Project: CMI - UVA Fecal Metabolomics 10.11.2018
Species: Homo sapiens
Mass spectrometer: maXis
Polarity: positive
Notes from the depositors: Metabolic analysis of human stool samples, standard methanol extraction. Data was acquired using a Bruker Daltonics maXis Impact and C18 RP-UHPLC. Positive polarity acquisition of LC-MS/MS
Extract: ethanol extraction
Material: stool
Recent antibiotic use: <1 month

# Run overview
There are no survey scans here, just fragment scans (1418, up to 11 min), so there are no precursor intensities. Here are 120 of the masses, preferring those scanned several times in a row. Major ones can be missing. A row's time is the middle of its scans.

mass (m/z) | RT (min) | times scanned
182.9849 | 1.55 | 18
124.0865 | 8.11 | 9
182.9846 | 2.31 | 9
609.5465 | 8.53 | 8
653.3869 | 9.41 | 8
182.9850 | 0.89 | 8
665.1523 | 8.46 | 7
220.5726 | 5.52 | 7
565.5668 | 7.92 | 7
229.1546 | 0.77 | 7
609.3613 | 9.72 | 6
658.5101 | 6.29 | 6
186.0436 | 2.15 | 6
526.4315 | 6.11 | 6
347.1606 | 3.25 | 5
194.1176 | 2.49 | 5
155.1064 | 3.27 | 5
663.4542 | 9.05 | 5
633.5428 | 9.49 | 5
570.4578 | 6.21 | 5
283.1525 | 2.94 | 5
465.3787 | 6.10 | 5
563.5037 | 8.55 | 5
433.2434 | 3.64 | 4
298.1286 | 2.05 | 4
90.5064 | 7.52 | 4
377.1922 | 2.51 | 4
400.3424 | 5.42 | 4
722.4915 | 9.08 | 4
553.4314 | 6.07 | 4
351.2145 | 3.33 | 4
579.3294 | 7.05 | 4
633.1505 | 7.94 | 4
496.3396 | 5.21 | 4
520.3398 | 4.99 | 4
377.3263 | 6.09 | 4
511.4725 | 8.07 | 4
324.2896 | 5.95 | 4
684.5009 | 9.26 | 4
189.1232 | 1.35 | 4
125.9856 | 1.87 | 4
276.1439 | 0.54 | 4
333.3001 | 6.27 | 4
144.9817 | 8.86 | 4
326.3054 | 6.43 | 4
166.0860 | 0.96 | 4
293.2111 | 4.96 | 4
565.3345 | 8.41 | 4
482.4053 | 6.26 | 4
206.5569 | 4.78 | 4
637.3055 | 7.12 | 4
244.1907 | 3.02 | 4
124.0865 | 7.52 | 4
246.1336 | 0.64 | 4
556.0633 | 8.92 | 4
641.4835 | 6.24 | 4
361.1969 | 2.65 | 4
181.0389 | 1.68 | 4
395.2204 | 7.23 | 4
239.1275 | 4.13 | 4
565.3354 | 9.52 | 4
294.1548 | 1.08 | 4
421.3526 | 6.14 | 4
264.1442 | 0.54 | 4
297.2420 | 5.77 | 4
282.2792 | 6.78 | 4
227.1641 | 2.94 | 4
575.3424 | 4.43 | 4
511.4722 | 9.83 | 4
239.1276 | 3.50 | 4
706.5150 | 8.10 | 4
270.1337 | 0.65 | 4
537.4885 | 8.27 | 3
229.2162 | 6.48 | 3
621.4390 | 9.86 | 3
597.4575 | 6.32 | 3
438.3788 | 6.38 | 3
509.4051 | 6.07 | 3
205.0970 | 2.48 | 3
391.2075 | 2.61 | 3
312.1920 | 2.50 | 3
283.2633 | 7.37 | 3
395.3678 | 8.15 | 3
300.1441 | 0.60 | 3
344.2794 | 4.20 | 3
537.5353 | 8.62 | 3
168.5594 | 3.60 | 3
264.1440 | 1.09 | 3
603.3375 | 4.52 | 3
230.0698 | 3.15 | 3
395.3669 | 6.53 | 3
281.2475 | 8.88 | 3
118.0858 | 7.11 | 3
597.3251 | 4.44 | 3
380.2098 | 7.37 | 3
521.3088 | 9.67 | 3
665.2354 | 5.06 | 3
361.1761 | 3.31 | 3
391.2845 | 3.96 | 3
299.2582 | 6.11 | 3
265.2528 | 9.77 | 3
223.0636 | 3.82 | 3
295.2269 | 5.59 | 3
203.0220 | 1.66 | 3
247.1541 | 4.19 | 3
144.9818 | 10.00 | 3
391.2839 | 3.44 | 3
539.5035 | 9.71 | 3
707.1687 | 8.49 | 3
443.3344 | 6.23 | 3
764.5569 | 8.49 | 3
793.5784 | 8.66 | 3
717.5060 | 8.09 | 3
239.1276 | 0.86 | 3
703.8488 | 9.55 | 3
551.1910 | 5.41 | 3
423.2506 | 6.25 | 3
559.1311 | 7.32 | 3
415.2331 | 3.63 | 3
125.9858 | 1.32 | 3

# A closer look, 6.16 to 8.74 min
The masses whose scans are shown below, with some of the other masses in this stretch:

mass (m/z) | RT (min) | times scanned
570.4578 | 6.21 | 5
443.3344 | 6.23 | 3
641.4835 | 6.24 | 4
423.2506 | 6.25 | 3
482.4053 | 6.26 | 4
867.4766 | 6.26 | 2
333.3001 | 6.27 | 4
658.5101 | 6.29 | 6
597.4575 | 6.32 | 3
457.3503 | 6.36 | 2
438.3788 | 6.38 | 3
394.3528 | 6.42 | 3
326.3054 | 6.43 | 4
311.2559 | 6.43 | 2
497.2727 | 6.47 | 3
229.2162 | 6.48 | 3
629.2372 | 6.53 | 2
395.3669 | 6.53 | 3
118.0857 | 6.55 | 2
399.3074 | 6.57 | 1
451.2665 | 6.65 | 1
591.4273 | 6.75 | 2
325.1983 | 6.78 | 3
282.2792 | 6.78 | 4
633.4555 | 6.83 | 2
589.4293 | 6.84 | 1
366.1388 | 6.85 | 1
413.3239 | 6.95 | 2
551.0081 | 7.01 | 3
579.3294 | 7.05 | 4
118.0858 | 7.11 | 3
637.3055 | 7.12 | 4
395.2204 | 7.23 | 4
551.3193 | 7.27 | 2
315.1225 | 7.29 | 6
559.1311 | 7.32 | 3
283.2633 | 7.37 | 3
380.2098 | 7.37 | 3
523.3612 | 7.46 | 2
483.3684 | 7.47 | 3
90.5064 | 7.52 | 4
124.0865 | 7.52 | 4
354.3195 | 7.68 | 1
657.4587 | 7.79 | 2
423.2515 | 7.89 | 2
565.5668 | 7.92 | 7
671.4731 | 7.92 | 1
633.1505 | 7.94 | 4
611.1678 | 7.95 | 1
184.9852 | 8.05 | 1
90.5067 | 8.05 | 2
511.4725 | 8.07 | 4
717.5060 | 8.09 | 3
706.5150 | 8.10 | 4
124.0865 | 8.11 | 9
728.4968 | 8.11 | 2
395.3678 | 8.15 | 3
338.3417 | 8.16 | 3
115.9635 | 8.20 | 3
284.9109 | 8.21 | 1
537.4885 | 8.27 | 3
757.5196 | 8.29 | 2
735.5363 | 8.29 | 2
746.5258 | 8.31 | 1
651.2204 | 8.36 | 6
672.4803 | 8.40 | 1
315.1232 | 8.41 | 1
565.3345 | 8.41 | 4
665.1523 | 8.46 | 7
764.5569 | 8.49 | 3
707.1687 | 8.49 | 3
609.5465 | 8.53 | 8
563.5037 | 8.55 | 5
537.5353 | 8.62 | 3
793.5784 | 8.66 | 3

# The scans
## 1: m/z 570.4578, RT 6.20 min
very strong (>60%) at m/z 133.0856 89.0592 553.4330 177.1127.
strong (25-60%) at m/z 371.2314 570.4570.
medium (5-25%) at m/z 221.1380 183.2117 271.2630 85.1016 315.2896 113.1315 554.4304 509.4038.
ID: C29H64NO9+; most likely C29H60O9 as [M+NH4]+. No structure assigned. Likely class: Organooxygen compounds.
Annotated peaks:
- 570.4570 precursor
- 509.4038 C27H57O8+ (C2H7NO lost)
- 271.2630 C17H35O2+
- 221.1380 C10H21O5+
- 133.0856 C6H13O3+
- 113.1315 C8H17+
- 89.0592 C4H9O2+
- 85.1016 C6H13+
Chance of each structure for C29H60O9 [M+NH4]+:
- CCCCCCCCCCCCCOCCOCCOCCOCCOCCOCCOCCOCCO, p=33%
- CC(C)CCCCCCCCCCOCCOCCOCCOCCOCCOCCOCCOCCO, p=7%
- none of these, p=60%

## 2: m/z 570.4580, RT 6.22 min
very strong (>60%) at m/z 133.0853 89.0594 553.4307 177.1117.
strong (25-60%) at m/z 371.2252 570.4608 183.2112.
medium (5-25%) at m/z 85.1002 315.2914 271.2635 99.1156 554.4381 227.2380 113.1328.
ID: C29H64NO9+; most likely C29H60O9 as [M+NH4]+. No structure assigned. Likely class: Organooxygen compounds.
Annotated peaks:
- 570.4608 precursor
- 553.4307 C29H61O9+ (NH3 lost)
- 371.2252 C16H35O9+
- 271.2635 C17H35O2+
- 177.1117 C8H17O4+
- 133.0853 C6H13O3+
- 113.1328 C8H17+
- 99.1156 C7H15+
- 89.0594 C4H9O2+
- 85.1002 C6H13+
Chance of each structure for C29H60O9 [M+NH4]+:
- CCCCCCCCCCCCCOCCOCCOCCOCCOCCOCCOCCOCCO, p=33%
- CC(C)CCCCCCCCCCOCCOCCOCCOCCOCCOCCOCCOCCO, p=7%
- none of these, p=60%

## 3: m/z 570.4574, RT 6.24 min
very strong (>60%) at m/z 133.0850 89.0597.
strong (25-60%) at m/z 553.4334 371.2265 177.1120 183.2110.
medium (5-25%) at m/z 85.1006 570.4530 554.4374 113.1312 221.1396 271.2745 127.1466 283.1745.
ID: C29H64NO9+; most likely C29H60O9 as [M+NH4]+. No structure assigned. Likely class: Organooxygen compounds.
Annotated peaks:
- 570.4530 precursor
- 371.2265 C16H35O9+
- 283.1745 C12H27O7+
- 221.1396 C13H19NO2+•
- 183.2110 C13H27+
- 177.1120 C8H17O4+
- 133.0850 C6H13O3+
- 113.1312 C8H17+
- 89.0597 C4H9O2+
- 85.1006 C6H13+
Chance of each structure for C29H60O9 [M+NH4]+:
- CCCCCCCCCCCCCOCCOCCOCCOCCOCCOCCOCCOCCO, p=33%
- CC(C)CCCCCCCCCCOCCOCCOCCOCCOCCOCCOCCOCCO, p=7%
- none of these, p=60%

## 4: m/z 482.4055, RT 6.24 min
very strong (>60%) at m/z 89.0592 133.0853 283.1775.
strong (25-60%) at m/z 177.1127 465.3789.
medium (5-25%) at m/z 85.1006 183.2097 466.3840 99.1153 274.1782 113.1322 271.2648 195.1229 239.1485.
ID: C25H56NO7+; most likely C25H52O7 as [M+NH4]+. No structure assigned. Likely class: Organooxygen compounds.
Annotated peaks:
- 465.3789 C25H53O7+ (NH3 lost)
- 239.1485 C10H23O6+
- 195.1229 C8H19O5+
- 183.2097 C13H27+
- 113.1322 C8H17+
- 85.1006 C6H13+

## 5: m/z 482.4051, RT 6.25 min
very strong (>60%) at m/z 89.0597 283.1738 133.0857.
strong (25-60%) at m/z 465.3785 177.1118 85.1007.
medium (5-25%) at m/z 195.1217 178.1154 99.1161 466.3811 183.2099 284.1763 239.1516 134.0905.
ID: C25H56NO7+; most likely C25H52O7 as [M+NH4]+. No structure assigned. Likely class: Organooxygen compounds.
Annotated peaks:
- 465.3785 C25H53O7+ (NH3 lost)
- 283.1738 C12H27O7+
- 195.1217 C8H19O5+
- 183.2099 C13H27+
- 99.1161 C7H15+
- 85.1007 C6H13+

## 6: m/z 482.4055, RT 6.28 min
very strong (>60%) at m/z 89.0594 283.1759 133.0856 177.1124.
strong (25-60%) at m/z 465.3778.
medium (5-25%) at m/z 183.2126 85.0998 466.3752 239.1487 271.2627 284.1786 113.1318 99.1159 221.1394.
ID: C25H56NO7+; most likely C25H52O7 as [M+NH4]+. No structure assigned. Likely class: Organooxygen compounds.
Annotated peaks:
- 465.3778 C25H53O7+ (NH3 lost)
- 239.1487 C10H23O6+
- 113.1318 C8H17+
- 99.1159 C7H15+

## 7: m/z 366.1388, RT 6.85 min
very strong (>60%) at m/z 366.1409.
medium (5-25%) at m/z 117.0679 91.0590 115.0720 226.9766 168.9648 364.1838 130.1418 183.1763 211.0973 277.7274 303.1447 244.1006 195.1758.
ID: Best ion formula, uncertain: C20H22NaO5+. The selected precursor is its M+1 isotope peak.

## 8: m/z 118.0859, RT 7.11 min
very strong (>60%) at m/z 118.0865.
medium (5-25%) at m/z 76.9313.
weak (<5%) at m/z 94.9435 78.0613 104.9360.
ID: Ion formula C5H12NO2+; adduct and structure open. This scan alone may not settle the call.

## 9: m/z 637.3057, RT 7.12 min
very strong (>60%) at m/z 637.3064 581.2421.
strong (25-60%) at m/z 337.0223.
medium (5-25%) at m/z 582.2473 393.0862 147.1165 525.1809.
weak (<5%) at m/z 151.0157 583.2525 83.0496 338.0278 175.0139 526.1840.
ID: Best ion formula, uncertain: C33H51O8P2+.
Annotated peaks:
- 637.3064 precursor
- 581.2421 C29H43O8P2+ (C4H8 lost)
- 525.1809 C25H35O8P2+
- 393.0862 C15H23O8P2+
- 337.0223 C11H15O8P2+
- 175.0139 C6H8O4P+
- 151.0157 C4H8O4P+
- 147.1165 C11H15+
- 83.0496 C5H7O+
Chance of each structure for C33H50O8P2 [M+H]+:
- CC(C)(C)c1ccc(OP2(=O)OCC3(CO2)COP(=O)(Oc2ccc(C(C)(C)C)cc2C(C)(C)C)OC3)c(C(C)(C)C)c1, p=47%
- none of these, p=53%

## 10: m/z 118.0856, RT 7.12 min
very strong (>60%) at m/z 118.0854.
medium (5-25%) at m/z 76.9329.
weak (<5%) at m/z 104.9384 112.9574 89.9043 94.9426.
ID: Ion formula C5H12NO2+; adduct and structure open. This scan alone may not settle the call.

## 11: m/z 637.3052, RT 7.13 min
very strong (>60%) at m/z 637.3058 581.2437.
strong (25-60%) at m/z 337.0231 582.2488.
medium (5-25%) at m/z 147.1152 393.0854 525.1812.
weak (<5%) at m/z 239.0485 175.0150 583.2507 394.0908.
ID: Best ion formula, uncertain: C33H51O8P2+.

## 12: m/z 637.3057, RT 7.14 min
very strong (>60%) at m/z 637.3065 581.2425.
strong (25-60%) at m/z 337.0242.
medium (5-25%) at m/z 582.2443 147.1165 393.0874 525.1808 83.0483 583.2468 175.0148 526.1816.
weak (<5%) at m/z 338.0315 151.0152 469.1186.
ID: Best ion formula, uncertain: C33H51O8P2+.
Annotated peaks:
- 637.3065 precursor
- 581.2425 C29H43O8P2+ (C4H8 lost)
- 525.1808 C25H35O8P2+
- 337.0242 C18H10O5P+
- 175.0148 C6H8O4P+
- 151.0152 C4H8O4P+
- 147.1165 C11H15+
- 83.0483 C5H7O+
Chance of each structure for C33H50O8P2 [M+H]+:
- CC(C)(C)c1ccc(OP2(=O)OCC3(CO2)COP(=O)(Oc2ccc(C(C)(C)C)cc2C(C)(C)C)OC3)c(C(C)(C)C)c1, p=48%
- none of these, p=52%

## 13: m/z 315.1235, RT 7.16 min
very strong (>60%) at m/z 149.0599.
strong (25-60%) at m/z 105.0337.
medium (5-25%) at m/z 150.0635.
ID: [M+H]+ of C18H18O5; a weak lead is Diethylene glycol dibenzoate, O=C(OCCOCCOC(=O)c1ccccc1)c1ccccc1 or something close to it. This scan alone may not settle the call.
Annotated peaks:
- 149.0599 C9H9O2+
- 105.0337 C7H5O+
Chance of each structure for C18H18O5 [M+H]+:
- Diethylene glycol dibenzoate, O=C(OCCOCCOC(=O)c1ccccc1)c1ccccc1, p=46%
- none of these, p=54%

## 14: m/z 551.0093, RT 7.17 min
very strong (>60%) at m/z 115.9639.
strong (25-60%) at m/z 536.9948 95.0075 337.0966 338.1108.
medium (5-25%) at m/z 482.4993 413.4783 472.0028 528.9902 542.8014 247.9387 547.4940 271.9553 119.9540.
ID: Formula: undetermined. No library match.

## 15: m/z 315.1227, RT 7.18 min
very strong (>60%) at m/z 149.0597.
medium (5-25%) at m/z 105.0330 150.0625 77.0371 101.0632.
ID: [M+H]+ of C18H18O5; a weak lead is Diethylene glycol dibenzoate, O=C(OCCOCCOC(=O)c1ccccc1)c1ccccc1 or something close to it. This scan alone may not settle the call.
Annotated peaks:
- 149.0597 C9H9O2+
- 105.0330 C7H5O+
Chance of each structure for C18H18O5 [M+H]+:
- Diethylene glycol dibenzoate, O=C(OCCOCCOC(=O)c1ccccc1)c1ccccc1, p=46%
- none of these, p=54%

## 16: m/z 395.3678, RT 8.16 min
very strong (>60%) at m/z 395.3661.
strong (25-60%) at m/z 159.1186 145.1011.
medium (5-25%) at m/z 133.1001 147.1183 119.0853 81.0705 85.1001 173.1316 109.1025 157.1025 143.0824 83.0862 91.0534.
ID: Ion formula C29H47+; adduct and structure open. This scan alone may not settle the call.

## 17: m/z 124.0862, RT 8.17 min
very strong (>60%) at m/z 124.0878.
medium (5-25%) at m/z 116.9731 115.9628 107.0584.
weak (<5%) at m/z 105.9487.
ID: Ion formula C6H10N3+; adduct and structure open. This scan alone may not settle the call.

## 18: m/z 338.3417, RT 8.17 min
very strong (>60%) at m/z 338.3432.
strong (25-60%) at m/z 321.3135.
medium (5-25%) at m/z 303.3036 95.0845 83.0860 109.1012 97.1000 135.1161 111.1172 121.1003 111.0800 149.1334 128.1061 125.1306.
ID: Neutral losses: NH3 to 321.3135, H2O + NH3 to 303.3036. Candidate ion formulas, none certain: C22H44NO+, score 0.85. Top candidate: [M+H]+ of C22H43NO. Assuming C22H44NO+: peaks explained: 321.3135 C22H41O+, 303.3036 C22H39+, 135.1161 C10H15+, 128.1061 C7H14NO+, 121.1003 C9H13+, 111.1172 C8H15+, 111.0800 C7H11O+, 109.1012 C8H13+, 97.1000 C7H13+, 95.0845 C7H11+, 83.0860 C6H11+. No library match.

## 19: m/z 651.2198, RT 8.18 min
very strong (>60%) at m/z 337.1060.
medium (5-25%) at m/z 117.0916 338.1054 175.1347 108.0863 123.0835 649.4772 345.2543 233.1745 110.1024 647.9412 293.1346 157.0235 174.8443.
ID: Best ion formula, uncertain: C36H36NaO10+.
Annotated peaks:
- 337.1060 C20H17O5+
- 293.1346 C14H22NaO5+
- 233.1745 C12H25O4+
- 117.0916 C6H13O2+

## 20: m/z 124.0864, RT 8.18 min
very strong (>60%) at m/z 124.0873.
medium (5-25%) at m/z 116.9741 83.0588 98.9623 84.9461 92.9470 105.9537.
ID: Ion formula C6H10N3+; adduct and structure open. This scan alone may not settle the call.

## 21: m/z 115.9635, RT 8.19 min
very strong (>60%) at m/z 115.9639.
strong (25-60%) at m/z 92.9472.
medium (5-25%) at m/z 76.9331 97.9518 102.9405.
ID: Reads as inorganic or metal-containing ion.

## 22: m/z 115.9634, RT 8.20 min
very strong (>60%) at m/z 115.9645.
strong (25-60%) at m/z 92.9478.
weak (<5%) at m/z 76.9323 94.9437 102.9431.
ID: Reads as inorganic or metal-containing ion.

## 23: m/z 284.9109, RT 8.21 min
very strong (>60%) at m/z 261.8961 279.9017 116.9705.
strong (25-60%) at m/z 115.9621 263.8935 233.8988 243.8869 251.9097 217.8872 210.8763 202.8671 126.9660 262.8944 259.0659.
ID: Reads as inorganic or metal-containing ion.

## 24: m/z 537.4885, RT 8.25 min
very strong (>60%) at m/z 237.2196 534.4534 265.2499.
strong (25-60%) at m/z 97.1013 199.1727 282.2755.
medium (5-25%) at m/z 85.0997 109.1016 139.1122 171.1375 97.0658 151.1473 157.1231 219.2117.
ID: Best ion formula, uncertain: C34H65O4+.

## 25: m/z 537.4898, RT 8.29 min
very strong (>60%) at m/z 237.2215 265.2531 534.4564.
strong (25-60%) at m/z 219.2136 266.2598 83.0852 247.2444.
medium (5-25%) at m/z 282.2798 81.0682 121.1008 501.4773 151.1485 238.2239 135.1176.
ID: Ion formula C34H65O4+; adduct and structure open. This scan alone may not settle the call.

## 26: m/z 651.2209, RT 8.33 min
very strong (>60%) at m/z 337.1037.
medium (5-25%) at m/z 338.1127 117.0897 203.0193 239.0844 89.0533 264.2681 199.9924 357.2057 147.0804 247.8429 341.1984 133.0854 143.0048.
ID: Best ion formula, uncertain: C36H36NaO10+. This scan alone may not settle the call.
Annotated peaks:
- 357.2057 C22H29O4+
- 337.1037 C18H18NaO5+
- 239.0844 C19H11+
- 147.0804 C10H11O+
- 117.0897 C6H13O2+

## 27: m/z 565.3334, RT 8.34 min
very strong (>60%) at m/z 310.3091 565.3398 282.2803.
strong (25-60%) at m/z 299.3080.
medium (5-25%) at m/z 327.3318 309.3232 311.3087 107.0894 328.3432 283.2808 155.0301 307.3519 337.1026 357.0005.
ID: Formula: undetermined. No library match.

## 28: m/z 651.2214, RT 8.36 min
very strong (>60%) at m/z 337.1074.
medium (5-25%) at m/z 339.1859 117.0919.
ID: Best ion formula, uncertain: C36H36NaO10+. This scan alone may not settle the call.
Annotated peaks:
- 337.1074 C20H17O5+

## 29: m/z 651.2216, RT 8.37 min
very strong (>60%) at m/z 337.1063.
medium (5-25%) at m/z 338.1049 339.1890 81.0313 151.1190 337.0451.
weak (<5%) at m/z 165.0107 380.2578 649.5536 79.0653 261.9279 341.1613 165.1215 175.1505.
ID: Best ion formula, uncertain: C36H36NaO10+. This scan alone may not settle the call.
Annotated peaks:
- 337.1063 C20H17O5+
- 81.0313 C3H6NaO+

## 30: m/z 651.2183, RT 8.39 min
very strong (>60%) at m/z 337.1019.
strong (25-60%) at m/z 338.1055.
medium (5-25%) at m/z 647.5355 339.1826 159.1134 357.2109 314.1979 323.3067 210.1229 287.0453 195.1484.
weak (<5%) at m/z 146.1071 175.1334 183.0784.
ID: Best ion formula, uncertain: C36H36NaO10+. This scan alone may not settle the call.

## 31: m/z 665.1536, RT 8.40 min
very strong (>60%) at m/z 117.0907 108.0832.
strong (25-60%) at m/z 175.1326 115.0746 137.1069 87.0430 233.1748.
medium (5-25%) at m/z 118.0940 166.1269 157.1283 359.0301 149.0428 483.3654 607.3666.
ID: Small ions: 137.1069 C8H13N2+, 117.0907 C6H13O2+, 87.0430 C4H7O2+. Formula: undetermined. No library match.

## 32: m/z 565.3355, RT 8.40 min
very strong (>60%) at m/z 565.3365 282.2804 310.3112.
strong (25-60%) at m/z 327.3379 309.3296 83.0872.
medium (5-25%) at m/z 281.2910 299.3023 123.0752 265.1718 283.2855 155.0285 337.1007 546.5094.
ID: Formula: undetermined. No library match.

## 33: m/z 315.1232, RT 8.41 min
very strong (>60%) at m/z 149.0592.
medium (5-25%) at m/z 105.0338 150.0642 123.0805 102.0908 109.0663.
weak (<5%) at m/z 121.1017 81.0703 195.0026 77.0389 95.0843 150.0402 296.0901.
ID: C18H19O5+; most likely C18H18O5 as [M+H]+. No structure assigned. This scan alone may not settle the call.
Annotated peaks:
- 149.0592 C9H9O2+
- 123.0805 C8H11O+
- 121.1017 C9H13+
- 105.0338 C7H5O+
- 95.0843 C7H11+
- 81.0703 C6H9+
- 77.0389 C6H5+
Chance of each structure for C18H18O5 [M+H]+:
- Diethylene glycol dibenzoate, O=C(OCCOCCOC(=O)c1ccccc1)c1ccccc1, p=35%
- none of these, p=65%

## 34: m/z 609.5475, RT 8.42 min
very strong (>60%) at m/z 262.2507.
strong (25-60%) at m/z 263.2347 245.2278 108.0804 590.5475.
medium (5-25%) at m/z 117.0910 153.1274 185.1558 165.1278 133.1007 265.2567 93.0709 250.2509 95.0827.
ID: Best ion formula, uncertain: C38H73O5+. This scan alone may not settle the call.

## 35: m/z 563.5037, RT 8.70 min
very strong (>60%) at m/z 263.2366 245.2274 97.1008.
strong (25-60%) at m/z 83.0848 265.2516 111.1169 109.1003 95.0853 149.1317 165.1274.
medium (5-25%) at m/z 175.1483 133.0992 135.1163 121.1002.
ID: Ion formula C36H67O4+; adduct and structure open. Likely class: Fatty Acyls.
Annotated peaks:
- 265.2516 C18H33O+
- 263.2366 C18H31O+
- 175.1483 C13H19+
- 165.1274 C11H17O+
- 149.1317 C11H17+
- 135.1163 C10H15+
- 121.1002 C9H13+
- 111.1169 C8H15+
- 109.1003 C8H13+
- 97.1008 C7H13+
- 95.0853 C7H11+
- 83.0848 C6H11+

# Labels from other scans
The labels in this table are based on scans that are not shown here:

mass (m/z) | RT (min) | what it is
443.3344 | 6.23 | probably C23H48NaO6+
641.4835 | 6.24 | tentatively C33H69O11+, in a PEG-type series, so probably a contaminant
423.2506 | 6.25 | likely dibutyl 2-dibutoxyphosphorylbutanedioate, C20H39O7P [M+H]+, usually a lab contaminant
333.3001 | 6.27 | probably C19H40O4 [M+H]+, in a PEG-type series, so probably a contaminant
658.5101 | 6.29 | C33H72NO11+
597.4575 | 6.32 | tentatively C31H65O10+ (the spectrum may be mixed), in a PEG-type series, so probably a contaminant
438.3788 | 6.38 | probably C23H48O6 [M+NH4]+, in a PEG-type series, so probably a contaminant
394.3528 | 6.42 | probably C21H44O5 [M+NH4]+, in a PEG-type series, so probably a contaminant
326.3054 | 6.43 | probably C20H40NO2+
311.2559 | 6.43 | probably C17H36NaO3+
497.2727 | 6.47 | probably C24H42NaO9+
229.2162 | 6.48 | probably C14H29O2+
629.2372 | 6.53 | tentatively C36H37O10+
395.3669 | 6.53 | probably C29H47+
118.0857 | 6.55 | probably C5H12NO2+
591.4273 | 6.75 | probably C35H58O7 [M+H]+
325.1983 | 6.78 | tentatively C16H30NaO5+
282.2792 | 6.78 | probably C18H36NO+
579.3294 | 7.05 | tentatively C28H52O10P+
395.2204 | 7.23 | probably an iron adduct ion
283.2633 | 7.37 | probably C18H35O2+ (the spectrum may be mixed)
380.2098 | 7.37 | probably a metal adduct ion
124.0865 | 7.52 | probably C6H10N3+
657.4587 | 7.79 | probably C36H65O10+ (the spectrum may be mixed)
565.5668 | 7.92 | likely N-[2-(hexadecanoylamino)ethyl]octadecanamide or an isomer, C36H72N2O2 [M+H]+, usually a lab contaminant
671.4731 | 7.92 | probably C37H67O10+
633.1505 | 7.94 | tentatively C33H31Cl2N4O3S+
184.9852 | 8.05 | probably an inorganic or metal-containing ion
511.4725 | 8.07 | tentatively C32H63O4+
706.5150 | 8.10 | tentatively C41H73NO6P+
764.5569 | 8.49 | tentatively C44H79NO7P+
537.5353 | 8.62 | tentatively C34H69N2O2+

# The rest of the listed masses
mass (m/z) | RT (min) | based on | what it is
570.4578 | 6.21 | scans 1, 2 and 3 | probably C29H60O9 [M+NH4]+, in a PEG-type series, so probably a contaminant
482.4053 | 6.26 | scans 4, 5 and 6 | probably C25H52O7 [M+NH4]+, in a PEG-type series, so probably a contaminant
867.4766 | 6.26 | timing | probably [2M+Na]+ of the molecule that gives 423.2506 (likely dibutyl 2-dibutoxyphosphorylbutanedioate), usually a lab contaminant
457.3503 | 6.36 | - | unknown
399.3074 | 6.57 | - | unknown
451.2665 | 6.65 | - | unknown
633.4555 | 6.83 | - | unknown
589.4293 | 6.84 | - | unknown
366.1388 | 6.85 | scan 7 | perhaps an isotope peak of C20H22NaO5+
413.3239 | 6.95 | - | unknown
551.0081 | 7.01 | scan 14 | unknown
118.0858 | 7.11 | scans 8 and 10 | probably C5H12NO2+
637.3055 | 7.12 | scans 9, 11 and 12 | tentatively C33H51O8P2+
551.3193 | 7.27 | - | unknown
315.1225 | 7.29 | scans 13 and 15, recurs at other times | tentatively Diethylene glycol dibenzoate or an isomer, C18H18O5 [M+H]+, usually a lab contaminant (perhaps background, or a peak's tail)
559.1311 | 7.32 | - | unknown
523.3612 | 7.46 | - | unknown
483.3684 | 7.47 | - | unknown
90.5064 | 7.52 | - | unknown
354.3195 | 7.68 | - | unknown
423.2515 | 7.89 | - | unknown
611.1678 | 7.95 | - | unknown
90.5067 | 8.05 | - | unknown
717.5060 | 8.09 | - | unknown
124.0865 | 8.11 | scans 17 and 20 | probably C6H10N3+
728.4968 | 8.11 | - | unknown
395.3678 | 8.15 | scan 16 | probably C29H47+
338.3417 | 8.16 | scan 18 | unknown
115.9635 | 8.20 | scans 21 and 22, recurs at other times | probably an inorganic or metal-containing ion (perhaps background, or a peak's tail)
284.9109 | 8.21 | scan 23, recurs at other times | probably an inorganic or metal-containing ion (perhaps background, or a peak's tail)
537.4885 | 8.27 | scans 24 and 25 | tentatively C34H65O4+
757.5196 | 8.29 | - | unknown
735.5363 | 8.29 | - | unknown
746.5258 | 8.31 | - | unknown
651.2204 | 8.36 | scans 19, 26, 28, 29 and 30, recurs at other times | tentatively C36H36NaO10+ (perhaps background, or a peak's tail)
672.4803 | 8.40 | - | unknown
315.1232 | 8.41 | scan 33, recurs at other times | probably C18H18O5 [M+H]+ (perhaps background, or a peak's tail)
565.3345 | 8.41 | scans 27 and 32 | unknown
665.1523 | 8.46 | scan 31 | unknown
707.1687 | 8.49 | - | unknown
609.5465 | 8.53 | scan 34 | tentatively C38H73O5+
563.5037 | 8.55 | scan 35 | C36H67O4+
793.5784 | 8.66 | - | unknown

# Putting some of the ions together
- At 6.25 min, 2 masses probably come from one molecule, likely dibutyl 2-dibutoxyphosphorylbutanedioate (C20H39O7P), usually a lab contaminant: 423.2506 [M+H]+ and 867.4766 [2M+Na]+.